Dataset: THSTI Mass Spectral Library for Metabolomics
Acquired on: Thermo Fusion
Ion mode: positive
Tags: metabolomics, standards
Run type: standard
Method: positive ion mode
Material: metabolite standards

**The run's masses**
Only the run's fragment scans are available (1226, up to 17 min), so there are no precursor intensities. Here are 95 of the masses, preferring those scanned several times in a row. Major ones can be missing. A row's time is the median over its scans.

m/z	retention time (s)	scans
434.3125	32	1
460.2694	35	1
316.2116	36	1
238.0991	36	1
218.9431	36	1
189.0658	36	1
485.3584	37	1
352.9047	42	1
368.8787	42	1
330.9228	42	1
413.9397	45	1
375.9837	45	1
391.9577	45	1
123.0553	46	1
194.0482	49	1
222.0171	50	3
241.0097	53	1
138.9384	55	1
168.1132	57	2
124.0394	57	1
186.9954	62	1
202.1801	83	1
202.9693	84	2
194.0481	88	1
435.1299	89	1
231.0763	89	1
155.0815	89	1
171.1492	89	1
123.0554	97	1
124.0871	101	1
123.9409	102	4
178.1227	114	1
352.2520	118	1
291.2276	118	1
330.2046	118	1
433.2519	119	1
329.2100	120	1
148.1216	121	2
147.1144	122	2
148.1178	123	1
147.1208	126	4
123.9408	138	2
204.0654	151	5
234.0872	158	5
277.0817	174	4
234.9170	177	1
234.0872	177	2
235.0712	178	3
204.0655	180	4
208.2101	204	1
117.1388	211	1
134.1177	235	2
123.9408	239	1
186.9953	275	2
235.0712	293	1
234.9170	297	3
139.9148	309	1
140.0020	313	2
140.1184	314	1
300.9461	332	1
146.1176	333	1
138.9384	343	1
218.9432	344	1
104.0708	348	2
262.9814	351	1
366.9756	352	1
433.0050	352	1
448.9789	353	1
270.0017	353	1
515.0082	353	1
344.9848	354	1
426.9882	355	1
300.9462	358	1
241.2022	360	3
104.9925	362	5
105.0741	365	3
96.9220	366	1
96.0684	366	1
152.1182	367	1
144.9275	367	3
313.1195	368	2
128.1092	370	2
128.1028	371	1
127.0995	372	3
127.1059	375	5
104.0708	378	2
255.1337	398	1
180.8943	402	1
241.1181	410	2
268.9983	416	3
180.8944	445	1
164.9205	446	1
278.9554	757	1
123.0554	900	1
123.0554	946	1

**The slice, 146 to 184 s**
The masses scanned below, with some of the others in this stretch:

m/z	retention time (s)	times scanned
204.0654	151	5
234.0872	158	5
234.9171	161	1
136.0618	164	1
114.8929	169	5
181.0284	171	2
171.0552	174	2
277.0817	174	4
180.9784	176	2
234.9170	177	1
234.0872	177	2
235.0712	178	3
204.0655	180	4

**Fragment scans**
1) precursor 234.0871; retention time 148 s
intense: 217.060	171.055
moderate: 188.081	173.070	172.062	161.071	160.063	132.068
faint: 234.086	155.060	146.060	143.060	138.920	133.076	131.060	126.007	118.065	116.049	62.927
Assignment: C11H12N3O3+; most likely C11H11N3O3 as [M+H]+. No structure assigned.
Fragment ions: m/z 116.049 C8H6N+; m/z 118.065 C8H8N+; m/z 131.060 C8H7N2+; m/z 132.068 C8H8N2+•; m/z 133.076 C8H9N2+; m/z 143.060 C9H7N2+ loss of C2H5NO3; m/z 146.060 C9H8NO+ loss of C2H4N2O2; m/z 155.060 C10H7N2+ loss of CH5NO3; m/z 160.063 C9H8N2O+•; m/z 161.071 C9H9N2O+ loss of C2H3NO2; m/z 171.055 C10H7N2O+ loss of CH5NO2; m/z 172.062 C10H8N2O+•; m/z 173.070 C10H9N2O+ loss of CH3NO2; m/z 188.081 C10H10N3O+ loss of CH2O2; m/z 217.060 C11H9N2O3+ loss of NH3; m/z 234.086 precursor
Candidates for C11H11N3O3 [M+H]+, with the chance of each: 2-amino-3-(6-imino-7-oxo-1H-indol-3-yl)propanoic acid, N=C1C=Cc2c(CC(N)C(=O)O)c[nH]c2C1=O 13%; none of these 87%

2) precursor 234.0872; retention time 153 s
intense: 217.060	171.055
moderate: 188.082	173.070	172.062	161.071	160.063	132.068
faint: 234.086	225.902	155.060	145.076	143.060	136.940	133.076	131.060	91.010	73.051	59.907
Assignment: C11H12N3O3+; most likely C11H11N3O3 as [M+H]+. No structure assigned.
Fragment ions: m/z 131.060 C8H7N2+; m/z 132.068 C8H8N2+•; m/z 133.076 C8H9N2+; m/z 143.060 C9H7N2+ loss of C2H5NO3; m/z 145.076 C9H9N2+ loss of C2H3NO3; m/z 155.060 C10H7N2+ loss of CH5NO3; m/z 160.063 C9H8N2O+•; m/z 161.071 C9H9N2O+ loss of C2H3NO2; m/z 171.055 C10H7N2O+ loss of CH5NO2; m/z 172.062 C10H8N2O+•; m/z 173.070 C10H9N2O+ loss of CH3NO2; m/z 188.082 C10H10N3O+ loss of CH2O2; m/z 217.060 C11H9N2O3+ loss of NH3; m/z 234.086 precursor
Candidates for C11H11N3O3 [M+H]+, with the chance of each: 2-amino-3-(6-imino-7-oxo-1H-indol-3-yl)propanoic acid, N=C1C=Cc2c(CC(N)C(=O)O)c[nH]c2C1=O 13%; none of these 87%

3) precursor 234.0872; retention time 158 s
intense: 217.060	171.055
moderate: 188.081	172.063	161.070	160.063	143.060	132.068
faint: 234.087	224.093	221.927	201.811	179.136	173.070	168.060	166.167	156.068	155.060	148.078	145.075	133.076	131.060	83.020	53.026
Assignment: C11H12N3O3+; most likely C11H11N3O3 as [M+H]+. No structure assigned.
Fragment ions: m/z 131.060 C8H7N2+; m/z 132.068 C8H8N2+•; m/z 133.076 C8H9N2+; m/z 143.060 C9H7N2+ loss of C2H5NO3; m/z 145.075 C9H9N2+ loss of C2H3NO3; m/z 155.060 C10H7N2+ loss of CH5NO3; m/z 160.063 C9H8N2O+•; m/z 161.070 C9H9N2O+ loss of C2H3NO2; m/z 171.055 C10H7N2O+ loss of CH5NO2; m/z 172.063 C10H8N2O+•; m/z 173.070 C10H9N2O+ loss of CH3NO2; m/z 188.081 C10H10N3O+ loss of CH2O2; m/z 217.060 C11H9N2O3+ loss of NH3; m/z 234.087 precursor
Candidates for C11H11N3O3 [M+H]+, with the chance of each: 2-amino-3-(6-imino-7-oxo-1H-indol-3-yl)propanoic acid, N=C1C=Cc2c(CC(N)C(=O)O)c[nH]c2C1=O 13%; none of these 87%

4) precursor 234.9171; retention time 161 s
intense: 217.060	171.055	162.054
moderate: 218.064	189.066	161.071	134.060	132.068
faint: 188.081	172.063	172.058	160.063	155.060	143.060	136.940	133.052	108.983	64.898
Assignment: Precursor loses H3PO4 to 136.940. No formula scored well. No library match.

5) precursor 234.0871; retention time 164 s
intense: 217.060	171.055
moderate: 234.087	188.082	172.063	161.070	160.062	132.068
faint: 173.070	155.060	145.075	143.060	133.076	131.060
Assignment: C11H12N3O3+; most likely C11H11N3O3 as [M+H]+. No structure assigned.
Fragment ions: m/z 131.060 C8H7N2+; m/z 132.068 C8H8N2+•; m/z 133.076 C8H9N2+; m/z 143.060 C9H7N2+ loss of C2H5NO3; m/z 155.060 C10H7N2+ loss of CH5NO3; m/z 160.062 C9H8N2O+•; m/z 161.070 C9H9N2O+ loss of C2H3NO2; m/z 171.055 C10H7N2O+ loss of CH5NO2; m/z 172.063 C10H8N2O+•; m/z 173.070 C10H9N2O+ loss of CH3NO2; m/z 188.082 C10H10N3O+ loss of CH2O2; m/z 217.060 C11H9N2O3+ loss of NH3; m/z 234.087 precursor
Candidates for C11H11N3O3 [M+H]+, with the chance of each: 2-amino-3-(6-imino-7-oxo-1H-indol-3-yl)propanoic acid, N=C1C=Cc2c(CC(N)C(=O)O)c[nH]c2C1=O 13%; none of these 87%

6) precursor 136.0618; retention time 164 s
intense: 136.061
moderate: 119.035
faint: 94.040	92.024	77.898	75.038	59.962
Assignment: The ion is C5H6N5+. Likely class: Imidazopyrimidines.
Fragment ions: m/z 92.024 C4H2N3+ loss of CH4N2; m/z 94.040 C4H4N3+ loss of CH2N2; m/z 119.035 C5H3N4+ loss of NH3; m/z 136.061 precursor

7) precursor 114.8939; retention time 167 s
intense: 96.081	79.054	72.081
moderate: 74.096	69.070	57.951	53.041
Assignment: No formula scored well. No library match.

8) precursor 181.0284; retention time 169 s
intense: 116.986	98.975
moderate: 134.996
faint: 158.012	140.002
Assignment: Likely calcium adduct ion: CaC6H9N2O2+.

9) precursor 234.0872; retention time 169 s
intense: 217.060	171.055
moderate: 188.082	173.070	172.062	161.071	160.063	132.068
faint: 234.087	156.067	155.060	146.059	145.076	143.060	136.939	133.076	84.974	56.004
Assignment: C11H12N3O3+; most likely C11H11N3O3 as [M+H]+. No structure assigned.
Fragment ions: m/z 132.068 C8H8N2+•; m/z 133.076 C8H9N2+; m/z 143.060 C9H7N2+ loss of C2H5NO3; m/z 145.076 C9H9N2+ loss of C2H3NO3; m/z 146.059 C9H8NO+ loss of C2H4N2O2; m/z 155.060 C10H7N2+ loss of CH5NO3; m/z 160.063 C9H8N2O+•; m/z 161.071 C9H9N2O+ loss of C2H3NO2; m/z 171.055 C10H7N2O+ loss of CH5NO2; m/z 172.062 C10H8N2O+•; m/z 173.070 C10H9N2O+ loss of CH3NO2; m/z 188.082 C10H10N3O+ loss of CH2O2; m/z 217.060 C11H9N2O3+ loss of NH3; m/z 234.087 precursor
Candidates for C11H11N3O3 [M+H]+, with the chance of each: 2-amino-3-(6-imino-7-oxo-1H-indol-3-yl)propanoic acid, N=C1C=Cc2c(CC(N)C(=O)O)c[nH]c2C1=O 13%; none of these 87%

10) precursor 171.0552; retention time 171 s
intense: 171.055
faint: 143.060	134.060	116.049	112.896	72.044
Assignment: C10H7N2O+; most likely C10H6N2O as [M+H]+. No structure assigned.
Fragment ions: m/z 116.049 C8H6N+ loss of C2HNO; m/z 143.060 C9H7N2+ loss of CO; m/z 171.055 precursor

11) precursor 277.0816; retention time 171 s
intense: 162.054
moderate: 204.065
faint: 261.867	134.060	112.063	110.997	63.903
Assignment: Tentative composition C13H13N2O5+.
Fragment ions: m/z 134.060 C8H8NO+; m/z 162.054 C9H8NO2+; m/z 204.065 C11H10NO3+ loss of C2H3NO2

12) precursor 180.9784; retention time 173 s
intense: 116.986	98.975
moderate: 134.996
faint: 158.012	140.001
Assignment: Likely inorganic or metal-containing ion.

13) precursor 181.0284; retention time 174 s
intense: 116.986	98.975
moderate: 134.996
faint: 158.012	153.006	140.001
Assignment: Likely calcium adduct ion: CaC6H9N2O2+.

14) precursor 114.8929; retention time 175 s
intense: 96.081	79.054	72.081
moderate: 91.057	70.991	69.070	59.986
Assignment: No formula scored well. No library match.

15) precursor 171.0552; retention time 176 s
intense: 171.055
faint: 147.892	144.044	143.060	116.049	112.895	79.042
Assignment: C10H7N2O+; most likely C10H6N2O as [M+H]+. No structure assigned.
Fragment ions: m/z 116.049 C8H6N+ loss of C2HNO; m/z 143.060 C9H7N2+ loss of CO; m/z 144.044 C9H6NO+ loss of HCN; m/z 171.055 precursor

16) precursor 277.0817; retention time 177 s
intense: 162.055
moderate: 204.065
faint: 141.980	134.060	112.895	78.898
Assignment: Tentative formulas, best first: C13H13N2O5+ 0.38. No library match.

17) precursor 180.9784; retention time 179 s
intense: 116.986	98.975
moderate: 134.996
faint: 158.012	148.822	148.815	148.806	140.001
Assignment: Likely inorganic or metal-containing ion.

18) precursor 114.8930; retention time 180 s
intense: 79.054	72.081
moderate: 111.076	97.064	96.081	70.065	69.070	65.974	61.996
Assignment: No formula scored well. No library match.

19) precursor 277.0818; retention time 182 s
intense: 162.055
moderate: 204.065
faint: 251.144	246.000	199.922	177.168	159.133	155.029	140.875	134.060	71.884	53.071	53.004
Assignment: Tentative formulas, best first: C13H13N2O5+ 0.67. If right, neutral C13H12N2O5, [M+H]+. Under C13H13N2O5+: assigned product ions: 204.065 C11H10NO3+, 162.055 C9H8NO2+, 134.060 C8H8NO+. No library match.

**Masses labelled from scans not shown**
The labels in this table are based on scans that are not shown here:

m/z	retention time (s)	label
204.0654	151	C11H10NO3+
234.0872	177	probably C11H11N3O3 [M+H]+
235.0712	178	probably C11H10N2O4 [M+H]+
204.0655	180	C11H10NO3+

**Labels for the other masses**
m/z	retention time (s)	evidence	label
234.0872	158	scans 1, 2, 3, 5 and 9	probably C11H11N3O3 [M+H]+
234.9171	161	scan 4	not assigned
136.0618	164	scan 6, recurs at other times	C5H6N5+ (perhaps background, or a peak's tail)
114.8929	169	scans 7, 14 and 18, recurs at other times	not assigned (perhaps background, or a peak's tail)
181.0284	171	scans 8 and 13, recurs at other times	probably a calcium adduct ion (perhaps background, or a peak's tail)
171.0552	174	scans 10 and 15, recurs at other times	probably C10H6N2O [M+H]+ (perhaps background, or a peak's tail)
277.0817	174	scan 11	tentatively C13H13N2O5+
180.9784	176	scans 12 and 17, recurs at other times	probably an inorganic or metal-containing ion (perhaps background, or a peak's tail)
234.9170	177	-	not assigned